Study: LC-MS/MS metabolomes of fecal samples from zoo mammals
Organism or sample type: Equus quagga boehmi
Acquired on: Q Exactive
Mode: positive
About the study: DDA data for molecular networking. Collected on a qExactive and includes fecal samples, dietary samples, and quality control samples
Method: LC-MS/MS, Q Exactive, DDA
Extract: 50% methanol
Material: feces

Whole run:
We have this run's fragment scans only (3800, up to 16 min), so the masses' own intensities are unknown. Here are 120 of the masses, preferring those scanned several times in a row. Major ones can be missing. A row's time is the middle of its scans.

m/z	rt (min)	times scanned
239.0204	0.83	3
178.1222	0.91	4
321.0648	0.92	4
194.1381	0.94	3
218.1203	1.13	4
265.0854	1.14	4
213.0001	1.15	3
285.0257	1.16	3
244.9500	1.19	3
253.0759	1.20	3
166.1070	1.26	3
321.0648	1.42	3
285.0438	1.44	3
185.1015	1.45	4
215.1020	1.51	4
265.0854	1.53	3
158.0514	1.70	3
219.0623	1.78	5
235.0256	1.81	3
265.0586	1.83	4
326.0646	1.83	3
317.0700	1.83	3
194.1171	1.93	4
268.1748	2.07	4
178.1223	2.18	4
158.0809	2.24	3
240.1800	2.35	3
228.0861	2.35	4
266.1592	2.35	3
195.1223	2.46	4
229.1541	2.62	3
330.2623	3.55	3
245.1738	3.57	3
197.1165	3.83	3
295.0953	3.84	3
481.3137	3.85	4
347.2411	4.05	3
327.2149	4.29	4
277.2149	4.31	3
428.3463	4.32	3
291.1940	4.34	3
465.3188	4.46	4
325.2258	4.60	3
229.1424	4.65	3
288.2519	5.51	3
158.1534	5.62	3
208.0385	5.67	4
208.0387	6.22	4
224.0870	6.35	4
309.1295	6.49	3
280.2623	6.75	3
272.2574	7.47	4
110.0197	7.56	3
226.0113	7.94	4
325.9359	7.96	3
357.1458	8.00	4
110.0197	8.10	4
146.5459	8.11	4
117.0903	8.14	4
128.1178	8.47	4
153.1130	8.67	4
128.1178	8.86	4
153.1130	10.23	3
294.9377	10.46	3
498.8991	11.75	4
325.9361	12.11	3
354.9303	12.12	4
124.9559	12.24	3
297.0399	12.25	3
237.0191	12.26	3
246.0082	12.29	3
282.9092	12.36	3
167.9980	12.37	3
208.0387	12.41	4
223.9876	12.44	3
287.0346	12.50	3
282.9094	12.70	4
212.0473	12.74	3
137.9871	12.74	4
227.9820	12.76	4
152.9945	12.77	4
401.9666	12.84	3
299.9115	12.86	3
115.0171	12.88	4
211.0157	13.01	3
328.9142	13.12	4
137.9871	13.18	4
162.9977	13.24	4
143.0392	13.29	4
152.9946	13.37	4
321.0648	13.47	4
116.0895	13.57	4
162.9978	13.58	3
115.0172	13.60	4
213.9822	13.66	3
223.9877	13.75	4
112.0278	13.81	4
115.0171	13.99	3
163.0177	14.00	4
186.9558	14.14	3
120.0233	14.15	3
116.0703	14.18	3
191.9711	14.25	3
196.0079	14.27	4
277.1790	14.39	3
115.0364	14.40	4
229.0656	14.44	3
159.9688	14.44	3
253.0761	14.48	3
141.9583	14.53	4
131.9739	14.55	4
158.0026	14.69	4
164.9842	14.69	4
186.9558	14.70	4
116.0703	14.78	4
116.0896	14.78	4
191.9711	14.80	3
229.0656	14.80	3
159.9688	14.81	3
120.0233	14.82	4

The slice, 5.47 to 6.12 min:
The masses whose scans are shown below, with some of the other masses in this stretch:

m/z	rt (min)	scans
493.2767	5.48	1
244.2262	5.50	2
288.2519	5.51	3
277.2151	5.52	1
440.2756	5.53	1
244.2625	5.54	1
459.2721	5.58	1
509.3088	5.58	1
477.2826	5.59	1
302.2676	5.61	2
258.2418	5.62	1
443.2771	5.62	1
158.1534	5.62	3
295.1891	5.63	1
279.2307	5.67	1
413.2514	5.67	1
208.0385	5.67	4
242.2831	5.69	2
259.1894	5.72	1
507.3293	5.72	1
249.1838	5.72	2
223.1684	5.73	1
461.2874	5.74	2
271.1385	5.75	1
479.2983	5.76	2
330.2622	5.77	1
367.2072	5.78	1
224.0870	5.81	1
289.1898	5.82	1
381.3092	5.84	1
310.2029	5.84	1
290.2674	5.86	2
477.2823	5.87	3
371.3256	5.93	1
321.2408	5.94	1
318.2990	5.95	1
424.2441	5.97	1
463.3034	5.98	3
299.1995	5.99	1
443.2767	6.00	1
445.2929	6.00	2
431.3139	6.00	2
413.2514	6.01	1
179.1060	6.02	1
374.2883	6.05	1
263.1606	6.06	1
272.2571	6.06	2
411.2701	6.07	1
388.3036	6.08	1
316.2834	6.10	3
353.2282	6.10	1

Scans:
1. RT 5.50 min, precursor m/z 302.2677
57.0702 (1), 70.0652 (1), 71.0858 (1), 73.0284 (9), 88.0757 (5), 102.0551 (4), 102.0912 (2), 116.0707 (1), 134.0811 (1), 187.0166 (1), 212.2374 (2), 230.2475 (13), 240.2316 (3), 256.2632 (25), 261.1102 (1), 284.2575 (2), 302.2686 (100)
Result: Likely formula C17H35NO3 ([M+H]+, ion C17H36NO3+).
Peaks: m/z 57.0702 C4H9+; m/z 73.0284 C3H5O2+; m/z 88.0757 C4H10NO+; m/z 102.0551 C4H8NO2+; m/z 102.0912 C5H12NO+; m/z 134.0811 C5H12NO3+; m/z 212.2374 C14H30N+ (loss of C3H6O3); m/z 230.2475 C14H32NO+ (loss of C3H4O2); m/z 240.2316 C15H30NO+ (loss of C2H6O2); m/z 256.2632 C16H34NO+ (loss of CH2O2); m/z 284.2575 C17H34NO2+ (loss of H2O); m/z 302.2686 C17H36NO3+ (precursor)

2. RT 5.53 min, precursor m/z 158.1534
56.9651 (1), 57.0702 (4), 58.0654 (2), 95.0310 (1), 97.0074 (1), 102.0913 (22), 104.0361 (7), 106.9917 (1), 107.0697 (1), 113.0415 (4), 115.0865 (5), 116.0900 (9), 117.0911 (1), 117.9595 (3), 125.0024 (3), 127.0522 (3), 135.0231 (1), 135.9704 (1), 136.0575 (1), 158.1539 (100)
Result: Ion formula probably C9H20NO+.

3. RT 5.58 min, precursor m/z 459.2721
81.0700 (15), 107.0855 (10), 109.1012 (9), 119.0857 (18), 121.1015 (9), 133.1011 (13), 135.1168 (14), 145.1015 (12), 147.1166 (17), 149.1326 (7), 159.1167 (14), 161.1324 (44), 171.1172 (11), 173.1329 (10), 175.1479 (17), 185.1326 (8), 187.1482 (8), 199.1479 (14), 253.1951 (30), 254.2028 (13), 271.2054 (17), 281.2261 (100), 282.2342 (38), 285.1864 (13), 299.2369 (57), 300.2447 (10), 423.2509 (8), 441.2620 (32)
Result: Composition C27H39O6+; not identified further.
Peaks: m/z 81.0700 C6H9+; m/z 107.0855 C8H11+; m/z 109.1012 C8H13+; m/z 119.0857 C9H11+; m/z 121.1015 C9H13+; m/z 133.1011 C10H13+; m/z 135.1168 C10H15+; m/z 145.1015 C11H13+; m/z 147.1166 C11H15+; m/z 149.1326 C11H17+; m/z 159.1167 C12H15+; m/z 161.1324 C12H17+; m/z 171.1172 C13H15+; m/z 173.1329 C13H17+; m/z 175.1479 C13H19+; m/z 185.1326 C14H17+; m/z 187.1482 C14H19+; m/z 199.1479 C15H19+; m/z 253.1951 C19H25+; m/z 254.2028 C19H26+•; m/z 271.2054 C19H27O+; m/z 281.2261 C21H29+; m/z 282.2342 C21H30+•; m/z 299.2369 C21H31O+; m/z 441.2620 C27H37O5+ (loss of H2O)

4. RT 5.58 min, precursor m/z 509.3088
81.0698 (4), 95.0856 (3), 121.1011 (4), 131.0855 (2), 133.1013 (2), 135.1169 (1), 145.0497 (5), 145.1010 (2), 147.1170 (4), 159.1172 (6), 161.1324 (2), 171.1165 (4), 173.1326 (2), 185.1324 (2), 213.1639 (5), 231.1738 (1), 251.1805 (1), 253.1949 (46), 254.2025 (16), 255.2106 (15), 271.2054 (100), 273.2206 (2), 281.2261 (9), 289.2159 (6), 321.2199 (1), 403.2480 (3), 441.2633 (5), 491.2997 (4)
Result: Ion formula probably C28H45O8+.
Peaks: m/z 145.0497 C6H9O4+; m/z 159.1172 C12H15+; m/z 213.1639 C16H21+; m/z 253.1949 C19H25+; m/z 254.2025 C19H26+•; m/z 255.2106 C19H27+; m/z 271.2054 C19H27O+; m/z 281.2261 C21H29+; m/z 289.2159 C19H29O2+; m/z 441.2633 C27H37O5+

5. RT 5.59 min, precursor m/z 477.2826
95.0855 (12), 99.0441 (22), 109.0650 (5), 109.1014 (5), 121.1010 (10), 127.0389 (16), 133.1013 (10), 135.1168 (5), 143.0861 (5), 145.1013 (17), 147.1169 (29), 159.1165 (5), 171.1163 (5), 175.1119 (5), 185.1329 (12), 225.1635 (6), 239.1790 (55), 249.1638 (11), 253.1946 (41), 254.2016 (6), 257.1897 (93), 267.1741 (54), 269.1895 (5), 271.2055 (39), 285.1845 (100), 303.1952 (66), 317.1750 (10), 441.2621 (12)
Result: Likely formula C27H40O7 ([M+H]+, ion C27H41O7+). Class: Steroids and steroid derivatives.
Peaks: m/z 95.0855 C7H11+; m/z 99.0441 C5H7O2+; m/z 109.0650 C7H9O+; m/z 109.1014 C8H13+; m/z 121.1010 C9H13+; m/z 127.0389 C6H7O3+; m/z 133.1013 C10H13+; m/z 135.1168 C10H15+; m/z 143.0861 C11H11+; m/z 145.1013 C11H13+; m/z 147.1169 C11H15+; m/z 159.1165 C12H15+; m/z 171.1163 C13H15+; m/z 175.1119 C12H15O+; m/z 185.1329 C14H17+; m/z 225.1635 C17H21+; m/z 239.1790 C18H23+; m/z 249.1638 C19H21+; m/z 253.1946 C19H25+; m/z 257.1897 C18H25O+; m/z 267.1741 C19H23O+; m/z 269.1895 C19H25O+; m/z 271.2055 C19H27O+; m/z 285.1845 C19H25O2+; m/z 303.1952 C19H27O3+; m/z 317.1750 C19H25O4+; m/z 441.2621 C27H37O5+ (loss of 2 H2O)

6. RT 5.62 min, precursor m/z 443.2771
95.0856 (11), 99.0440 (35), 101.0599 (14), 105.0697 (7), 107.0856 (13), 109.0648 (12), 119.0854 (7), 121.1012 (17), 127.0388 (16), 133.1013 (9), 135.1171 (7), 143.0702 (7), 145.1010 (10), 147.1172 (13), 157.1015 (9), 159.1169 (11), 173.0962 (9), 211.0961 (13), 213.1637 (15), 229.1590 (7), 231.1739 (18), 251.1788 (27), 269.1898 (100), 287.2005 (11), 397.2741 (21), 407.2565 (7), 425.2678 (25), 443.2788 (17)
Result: Composition C27H39O5+; not identified further.
Peaks: m/z 95.0856 C7H11+; m/z 99.0440 C5H7O2+; m/z 101.0599 C5H9O2+; m/z 105.0697 C8H9+; m/z 107.0856 C8H11+; m/z 109.0648 C7H9O+; m/z 119.0854 C9H11+; m/z 121.1012 C9H13+; m/z 127.0388 C6H7O3+; m/z 133.1013 C10H13+; m/z 135.1171 C10H15+; m/z 143.0702 C7H11O3+; m/z 145.1010 C11H13+; m/z 147.1172 C11H15+; m/z 157.1015 C12H13+; m/z 159.1169 C12H15+; m/z 173.0962 C12H13O+; m/z 211.0961 C11H15O4+; m/z 213.1637 C16H21+; m/z 229.1590 C16H21O+; m/z 231.1739 C16H23O+; m/z 251.1788 C19H23+; m/z 269.1898 C19H25O+; m/z 287.2005 C19H27O2+; m/z 397.2741 C26H37O3+ (loss of CH2O2); m/z 407.2565 C27H35O3+ (loss of 2 H2O); m/z 425.2678 C27H37O4+ (loss of H2O); m/z 443.2788 C27H39O5+ (precursor)

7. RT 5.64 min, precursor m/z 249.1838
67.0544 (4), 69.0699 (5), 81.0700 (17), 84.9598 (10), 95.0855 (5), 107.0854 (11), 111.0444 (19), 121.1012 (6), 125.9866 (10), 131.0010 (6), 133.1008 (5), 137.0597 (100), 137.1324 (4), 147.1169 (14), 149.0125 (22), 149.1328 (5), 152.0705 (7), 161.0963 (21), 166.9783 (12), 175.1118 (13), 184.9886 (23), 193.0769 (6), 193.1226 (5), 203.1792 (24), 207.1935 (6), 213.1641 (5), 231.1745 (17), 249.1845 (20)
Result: Composition C16H25O2+; not identified further.
Peaks: m/z 67.0544 C5H7+; m/z 69.0699 C5H9+; m/z 81.0700 C6H9+; m/z 95.0855 C7H11+; m/z 107.0854 C8H11+; m/z 111.0444 C6H7O2+; m/z 121.1012 C9H13+; m/z 133.1008 C10H13+; m/z 137.0597 C8H9O2+; m/z 137.1324 C10H17+; m/z 147.1169 C11H15+; m/z 149.1328 C11H17+; m/z 161.0963 C11H13O+ (loss of C5H12O); m/z 175.1118 C12H15O+ (loss of C4H10O); m/z 193.1226 C12H17O2+ (loss of C4H8); m/z 203.1792 C15H23+ (loss of CH2O2); m/z 213.1641 C16H21+ (loss of 2 H2O); m/z 231.1745 C16H23O+ (loss of H2O); m/z 249.1845 C16H25O2+ (precursor)

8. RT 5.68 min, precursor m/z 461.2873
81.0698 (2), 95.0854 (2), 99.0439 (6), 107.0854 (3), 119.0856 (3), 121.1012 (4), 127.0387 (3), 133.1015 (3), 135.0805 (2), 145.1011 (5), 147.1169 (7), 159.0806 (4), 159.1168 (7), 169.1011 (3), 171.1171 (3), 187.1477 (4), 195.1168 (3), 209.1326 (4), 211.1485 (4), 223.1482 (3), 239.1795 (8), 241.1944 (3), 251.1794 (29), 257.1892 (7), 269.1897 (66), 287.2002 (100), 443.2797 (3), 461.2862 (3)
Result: Composition C27H41O6+; not identified further. Class: Steroids and steroid derivatives.
Peaks: m/z 99.0439 C5H7O2+; m/z 145.1011 C11H13+; m/z 147.1169 C11H15+; m/z 159.1168 C12H15+; m/z 187.1477 C14H19+; m/z 239.1795 C18H23+; m/z 251.1794 C19H23+; m/z 257.1892 C18H25O+; m/z 269.1897 C19H25O+; m/z 287.2002 C19H27O2+; m/z 461.2862 C27H41O6+ (precursor)

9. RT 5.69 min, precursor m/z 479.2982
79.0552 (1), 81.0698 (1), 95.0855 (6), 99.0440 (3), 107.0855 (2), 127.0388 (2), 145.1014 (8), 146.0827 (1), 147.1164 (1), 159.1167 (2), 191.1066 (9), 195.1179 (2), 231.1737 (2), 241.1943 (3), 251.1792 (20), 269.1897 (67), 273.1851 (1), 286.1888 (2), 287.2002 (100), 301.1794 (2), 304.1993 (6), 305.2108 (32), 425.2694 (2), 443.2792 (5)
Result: Likely formula C27H42O7 ([M+H]+, ion C27H43O7+). Class: Steroids and steroid derivatives.
Peaks: m/z 95.0855 C7H11+; m/z 145.1014 C11H13+; m/z 191.1066 C12H15O2+; m/z 251.1792 C19H23+; m/z 269.1897 C19H25O+; m/z 287.2002 C19H27O2+; m/z 305.2108 C19H29O3+; m/z 443.2792 C27H39O5+ (loss of 2 H2O)

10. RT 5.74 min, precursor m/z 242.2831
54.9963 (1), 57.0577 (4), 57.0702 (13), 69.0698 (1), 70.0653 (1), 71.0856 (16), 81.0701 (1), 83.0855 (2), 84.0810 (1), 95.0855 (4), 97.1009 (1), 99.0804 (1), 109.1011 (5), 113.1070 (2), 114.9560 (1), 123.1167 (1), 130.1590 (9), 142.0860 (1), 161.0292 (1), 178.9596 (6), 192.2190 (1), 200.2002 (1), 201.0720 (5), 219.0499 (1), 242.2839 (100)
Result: Composition C16H36N+; not identified further.
Peaks: m/z 57.0702 C4H9+; m/z 69.0698 C5H9+; m/z 71.0856 C5H11+; m/z 83.0855 C6H11+; m/z 97.1009 C7H13+; m/z 130.1590 C8H20N+; m/z 242.2839 C16H36N+ (precursor)

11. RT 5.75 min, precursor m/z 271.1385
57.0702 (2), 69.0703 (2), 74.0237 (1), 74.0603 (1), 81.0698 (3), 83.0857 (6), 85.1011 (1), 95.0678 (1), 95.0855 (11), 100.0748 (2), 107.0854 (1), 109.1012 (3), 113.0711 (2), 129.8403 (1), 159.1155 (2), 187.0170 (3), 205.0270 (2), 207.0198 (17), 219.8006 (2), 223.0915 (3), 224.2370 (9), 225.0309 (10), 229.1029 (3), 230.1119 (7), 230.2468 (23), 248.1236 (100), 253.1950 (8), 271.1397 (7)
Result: Unassigned.

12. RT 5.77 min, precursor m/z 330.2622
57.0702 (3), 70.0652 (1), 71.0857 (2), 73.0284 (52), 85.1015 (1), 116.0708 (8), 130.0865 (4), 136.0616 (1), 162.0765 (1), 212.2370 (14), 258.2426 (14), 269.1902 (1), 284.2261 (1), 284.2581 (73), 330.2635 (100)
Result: Composition C18H36NO4+; not identified further.
Peaks: m/z 73.0284 C3H5O2+; m/z 116.0708 C5H10NO2+; m/z 130.0865 C6H12NO2+; m/z 212.2370 C14H30N+; m/z 258.2426 C15H32NO2+ (loss of C3H4O2); m/z 284.2581 C17H34NO2+ (loss of CH2O2); m/z 330.2635 C18H36NO4+ (precursor)

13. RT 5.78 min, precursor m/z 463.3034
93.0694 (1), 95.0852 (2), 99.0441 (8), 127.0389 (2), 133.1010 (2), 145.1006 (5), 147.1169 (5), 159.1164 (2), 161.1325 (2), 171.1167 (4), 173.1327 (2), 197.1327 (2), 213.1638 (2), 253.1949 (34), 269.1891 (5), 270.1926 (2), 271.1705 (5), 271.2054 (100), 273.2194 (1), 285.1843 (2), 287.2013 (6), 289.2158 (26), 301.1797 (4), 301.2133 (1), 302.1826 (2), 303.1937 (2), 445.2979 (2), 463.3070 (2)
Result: Composition C27H43O6+; not identified further.
Peaks: m/z 99.0441 C5H7O2+; m/z 145.1006 C11H13+; m/z 147.1169 C11H15+; m/z 253.1949 C19H25+; m/z 269.1891 C19H25O+; m/z 271.2054 C19H27O+; m/z 287.2013 C19H27O2+; m/z 289.2158 C19H29O2+; m/z 463.3070 C27H43O6+ (precursor)

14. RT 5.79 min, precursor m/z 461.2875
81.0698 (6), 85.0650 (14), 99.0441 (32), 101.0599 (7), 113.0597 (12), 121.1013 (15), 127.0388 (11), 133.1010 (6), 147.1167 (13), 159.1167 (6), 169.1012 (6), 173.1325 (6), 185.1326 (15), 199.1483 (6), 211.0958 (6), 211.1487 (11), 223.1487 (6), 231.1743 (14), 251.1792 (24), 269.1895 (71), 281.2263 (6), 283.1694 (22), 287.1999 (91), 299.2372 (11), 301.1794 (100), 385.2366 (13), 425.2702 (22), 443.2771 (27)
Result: Composition C27H41O6+; not identified further. Class: Steroids and steroid derivatives.
Peaks: m/z 81.0698 C6H9+; m/z 85.0650 C5H9O+; m/z 99.0441 C5H7O2+; m/z 101.0599 C5H9O2+; m/z 113.0597 C6H9O2+; m/z 121.1013 C9H13+; m/z 127.0388 C6H7O3+; m/z 133.1010 C10H13+; m/z 147.1167 C11H15+; m/z 159.1167 C12H15+; m/z 169.1012 C13H13+; m/z 173.1325 C13H17+; m/z 185.1326 C14H17+; m/z 199.1483 C15H19+; m/z 211.0958 C11H15O4+; m/z 211.1487 C16H19+; m/z 223.1487 C17H19+; m/z 231.1743 C16H23O+; m/z 251.1792 C19H23+; m/z 269.1895 C19H25O+; m/z 281.2263 C21H29+; m/z 283.1694 C19H23O2+; m/z 287.1999 C19H27O2+; m/z 299.2372 C21H31O+; m/z 301.1794 C19H25O3+; m/z 385.2366 C24H33O4+ (loss of C3H8O2)

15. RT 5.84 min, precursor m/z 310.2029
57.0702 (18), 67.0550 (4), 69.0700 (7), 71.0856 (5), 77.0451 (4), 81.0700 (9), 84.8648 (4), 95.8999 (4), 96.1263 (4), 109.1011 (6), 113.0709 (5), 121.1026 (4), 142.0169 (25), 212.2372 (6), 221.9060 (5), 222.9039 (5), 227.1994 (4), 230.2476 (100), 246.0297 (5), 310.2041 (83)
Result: Likely formula C14H31NO4S ([M+H]+, ion C14H32NO4S+). Class: Organic sulfuric acids and derivatives.
Peaks: m/z 57.0702 C4H9+; m/z 69.0700 C5H9+; m/z 71.0856 C5H11+; m/z 81.0700 C6H9+; m/z 109.1011 C8H13+; m/z 142.0169 C2H8NO4S+; m/z 212.2372 C14H30N+ (loss of H2O4S); m/z 230.2476 C14H32NO+ (loss of SO3); m/z 310.2041 C14H32NO4S+ (precursor)

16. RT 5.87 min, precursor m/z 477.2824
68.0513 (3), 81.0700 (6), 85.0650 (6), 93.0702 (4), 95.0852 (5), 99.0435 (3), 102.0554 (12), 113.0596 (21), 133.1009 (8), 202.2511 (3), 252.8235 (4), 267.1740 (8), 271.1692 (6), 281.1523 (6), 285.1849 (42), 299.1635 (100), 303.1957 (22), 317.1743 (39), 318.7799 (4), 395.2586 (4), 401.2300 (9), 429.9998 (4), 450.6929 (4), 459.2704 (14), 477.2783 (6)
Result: Ion formula probably C27H41O7+.
Peaks: m/z 81.0700 C6H9+; m/z 85.0650 C5H9O+; m/z 93.0702 C7H9+; m/z 95.0852 C7H11+; m/z 113.0596 C6H9O2+; m/z 133.1009 C10H13+; m/z 267.1740 C19H23O+; m/z 271.1692 C18H23O2+; m/z 285.1849 C19H25O2+; m/z 299.1635 C19H23O3+; m/z 303.1957 C19H27O3+; m/z 317.1743 C19H25O4+

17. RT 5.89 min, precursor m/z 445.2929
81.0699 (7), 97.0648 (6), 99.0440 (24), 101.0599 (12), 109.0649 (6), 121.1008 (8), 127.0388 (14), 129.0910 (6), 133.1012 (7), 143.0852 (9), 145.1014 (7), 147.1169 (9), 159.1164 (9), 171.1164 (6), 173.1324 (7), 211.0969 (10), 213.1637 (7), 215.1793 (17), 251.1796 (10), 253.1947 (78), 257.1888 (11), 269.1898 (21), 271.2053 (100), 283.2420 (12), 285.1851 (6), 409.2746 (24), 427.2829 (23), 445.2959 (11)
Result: Composition C27H41O5+; not identified further.
Peaks: m/z 81.0699 C6H9+; m/z 97.0648 C6H9O+; m/z 99.0440 C5H7O2+; m/z 101.0599 C5H9O2+; m/z 109.0649 C7H9O+; m/z 121.1008 C9H13+; m/z 127.0388 C6H7O3+; m/z 129.0910 C7H13O2+; m/z 133.1012 C10H13+; m/z 143.0852 C11H11+; m/z 145.1014 C11H13+; m/z 147.1169 C11H15+; m/z 159.1164 C12H15+; m/z 171.1164 C13H15+; m/z 173.1324 C13H17+; m/z 211.0969 C11H15O4+; m/z 213.1637 C16H21+; m/z 215.1793 C16H23+; m/z 251.1796 C19H23+; m/z 253.1947 C19H25+; m/z 269.1898 C19H25O+; m/z 271.2053 C19H27O+; m/z 283.2420 C21H31+; m/z 285.1851 C19H25O2+; m/z 409.2746 C27H37O3+ (loss of 2 H2O); m/z 427.2829 C27H39O4+ (loss of H2O); m/z 445.2959 C27H41O5+ (precursor)

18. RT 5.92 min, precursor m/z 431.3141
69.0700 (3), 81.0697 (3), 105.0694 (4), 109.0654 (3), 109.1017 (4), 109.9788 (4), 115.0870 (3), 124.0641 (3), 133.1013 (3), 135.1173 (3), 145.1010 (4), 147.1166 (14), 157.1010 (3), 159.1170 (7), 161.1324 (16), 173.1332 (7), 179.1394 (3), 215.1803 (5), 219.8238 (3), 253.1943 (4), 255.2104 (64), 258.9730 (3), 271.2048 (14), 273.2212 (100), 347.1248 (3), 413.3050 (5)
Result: Composition C27H43O4+; not identified further. Class: Steroids and steroid derivatives.
Peaks: m/z 145.1010 C11H13+; m/z 147.1166 C11H15+; m/z 159.1170 C12H15+; m/z 161.1324 C12H17+; m/z 173.1332 C13H17+; m/z 215.1803 C16H23+; m/z 253.1943 C19H25+; m/z 255.2104 C19H27+; m/z 271.2048 C19H27O+; m/z 273.2212 C19H29O+; m/z 413.3050 C27H41O3+ (loss of H2O)

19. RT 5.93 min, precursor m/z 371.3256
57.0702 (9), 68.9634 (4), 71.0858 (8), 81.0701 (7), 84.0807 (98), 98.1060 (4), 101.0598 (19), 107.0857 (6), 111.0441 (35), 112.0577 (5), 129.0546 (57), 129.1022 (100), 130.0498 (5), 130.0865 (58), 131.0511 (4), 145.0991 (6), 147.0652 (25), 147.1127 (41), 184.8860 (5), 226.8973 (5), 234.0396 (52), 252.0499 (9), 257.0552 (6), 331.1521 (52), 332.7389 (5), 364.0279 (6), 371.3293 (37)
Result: Composition C21H43N2O3+; not identified further.
Peaks: m/z 57.0702 C4H9+; m/z 71.0858 C5H11+; m/z 81.0701 C6H9+; m/z 84.0807 C5H10N+; m/z 101.0598 C5H9O2+; m/z 107.0857 C8H11+; m/z 111.0441 C6H7O2+; m/z 129.0546 C6H9O3+; m/z 129.1022 C6H13N2O+; m/z 130.0498 C5H8NO3+; m/z 130.0865 C6H12NO2+; m/z 147.1127 C6H15N2O2+; m/z 371.3293 C21H43N2O3+ (precursor)

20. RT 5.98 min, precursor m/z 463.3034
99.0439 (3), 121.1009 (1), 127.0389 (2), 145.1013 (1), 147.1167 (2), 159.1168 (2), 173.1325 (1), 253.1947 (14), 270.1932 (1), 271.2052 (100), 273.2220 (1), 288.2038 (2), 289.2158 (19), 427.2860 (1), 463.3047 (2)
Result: Composition C27H43O6+; not identified further.
Peaks: m/z 253.1947 C19H25+; m/z 271.2052 C19H27O+; m/z 289.2158 C19H29O2+; m/z 463.3047 C27H43O6+ (precursor)

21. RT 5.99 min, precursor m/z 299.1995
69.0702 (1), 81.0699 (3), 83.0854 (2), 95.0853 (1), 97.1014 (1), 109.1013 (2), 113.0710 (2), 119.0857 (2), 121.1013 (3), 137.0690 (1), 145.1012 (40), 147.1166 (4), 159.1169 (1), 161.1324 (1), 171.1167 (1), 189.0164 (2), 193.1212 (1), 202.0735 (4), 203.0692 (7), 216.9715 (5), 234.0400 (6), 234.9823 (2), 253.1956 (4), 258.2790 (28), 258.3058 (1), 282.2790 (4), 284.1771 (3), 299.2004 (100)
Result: Composition C20H27O2+; not identified further.

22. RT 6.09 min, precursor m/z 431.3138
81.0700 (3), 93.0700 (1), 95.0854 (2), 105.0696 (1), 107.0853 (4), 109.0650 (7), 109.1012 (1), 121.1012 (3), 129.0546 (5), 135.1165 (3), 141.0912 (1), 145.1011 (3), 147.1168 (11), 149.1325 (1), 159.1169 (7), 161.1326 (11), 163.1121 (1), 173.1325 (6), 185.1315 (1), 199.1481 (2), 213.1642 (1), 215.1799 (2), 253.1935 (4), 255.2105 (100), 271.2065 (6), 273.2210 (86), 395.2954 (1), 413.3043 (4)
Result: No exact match. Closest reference: Tigogenin, CC1CCC2(OC1)OC1CC3C4CCC5CC(O)CCC5(C)C4CCC3(C)C1C2C ([M+H]+ 417.3363), shifted by +13.9793 (+O -H2). That gives C27H42O4 ([M+H]+). The formula is firmer than the structure.
Peaks: m/z 81.0700 C6H9+; m/z 93.0700 C7H9+; m/z 95.0854 C7H11+; m/z 105.0696 C8H9+; m/z 107.0853 C8H11+; m/z 109.0650 C7H9O+; m/z 109.1012 C8H13+; m/z 121.1012 C9H13+; m/z 135.1165 C10H15+; m/z 145.1011 C11H13+; m/z 147.1168 C11H15+; m/z 149.1325 C11H17+; m/z 159.1169 C12H15+; m/z 161.1326 C12H17+; m/z 163.1121 C11H15O+; m/z 173.1325 C13H17+; m/z 199.1481 C15H19+; m/z 213.1642 C16H21+; m/z 255.2105 C19H27+; m/z 273.2210 C19H29O+

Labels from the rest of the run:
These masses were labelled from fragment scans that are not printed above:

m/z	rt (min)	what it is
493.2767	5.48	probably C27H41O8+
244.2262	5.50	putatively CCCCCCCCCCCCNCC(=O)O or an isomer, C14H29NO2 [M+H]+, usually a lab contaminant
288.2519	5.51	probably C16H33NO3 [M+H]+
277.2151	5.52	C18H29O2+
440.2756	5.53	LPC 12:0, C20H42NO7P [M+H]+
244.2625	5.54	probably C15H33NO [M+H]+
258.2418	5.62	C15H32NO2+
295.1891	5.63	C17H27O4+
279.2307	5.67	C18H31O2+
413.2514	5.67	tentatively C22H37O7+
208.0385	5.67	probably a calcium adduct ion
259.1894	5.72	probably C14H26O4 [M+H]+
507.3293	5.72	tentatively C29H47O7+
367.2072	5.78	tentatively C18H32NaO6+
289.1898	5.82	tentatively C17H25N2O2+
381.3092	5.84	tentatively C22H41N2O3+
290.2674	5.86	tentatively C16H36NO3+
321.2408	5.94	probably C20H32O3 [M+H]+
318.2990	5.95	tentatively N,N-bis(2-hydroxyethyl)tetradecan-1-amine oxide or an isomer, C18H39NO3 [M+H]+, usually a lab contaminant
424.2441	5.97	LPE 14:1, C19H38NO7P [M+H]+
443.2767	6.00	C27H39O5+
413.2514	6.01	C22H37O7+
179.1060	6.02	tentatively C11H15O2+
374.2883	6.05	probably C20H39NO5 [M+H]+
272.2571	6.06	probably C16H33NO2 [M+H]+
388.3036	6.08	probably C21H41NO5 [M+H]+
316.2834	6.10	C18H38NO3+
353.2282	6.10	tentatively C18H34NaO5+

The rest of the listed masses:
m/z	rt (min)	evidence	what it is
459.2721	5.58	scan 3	C27H39O6+
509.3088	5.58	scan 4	tentatively C28H45O8+
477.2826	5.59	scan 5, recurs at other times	probably C27H40O7 [M+H]+ (perhaps background, or a peak's tail)
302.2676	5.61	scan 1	probably C17H35NO3 [M+H]+
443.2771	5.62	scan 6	C27H39O5+
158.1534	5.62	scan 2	tentatively C9H20NO+
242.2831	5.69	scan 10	C16H36N+
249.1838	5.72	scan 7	C16H25O2+
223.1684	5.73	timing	probably [M+H-2H2O]+ of the molecule that gives 259.1894 (C14H26O4)
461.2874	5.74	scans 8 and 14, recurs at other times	C27H41O6+ (perhaps background, or a peak's tail)
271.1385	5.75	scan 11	no label
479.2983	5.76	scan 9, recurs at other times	probably C27H42O7 [M+H]+ (perhaps background, or a peak's tail)
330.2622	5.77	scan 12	C18H36NO4+
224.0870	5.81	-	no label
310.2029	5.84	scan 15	probably C14H31NO4S [M+H]+
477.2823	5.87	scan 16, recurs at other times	tentatively C27H41O7+ (perhaps background, or a peak's tail)
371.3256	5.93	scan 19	C21H43N2O3+
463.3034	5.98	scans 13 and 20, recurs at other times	C27H43O6+ (perhaps background, or a peak's tail)
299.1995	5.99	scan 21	probably C20H27O2+
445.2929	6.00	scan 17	C27H41O5+
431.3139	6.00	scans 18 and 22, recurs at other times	probably C27H42O4 [M+H]+ (perhaps background, or a peak's tail)
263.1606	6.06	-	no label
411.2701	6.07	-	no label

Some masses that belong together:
- At 5.72 min, 2 masses probably come from one molecule, C14H26O4: 259.1894 [M+H]+ and 223.1684 [M+H-2H2O]+.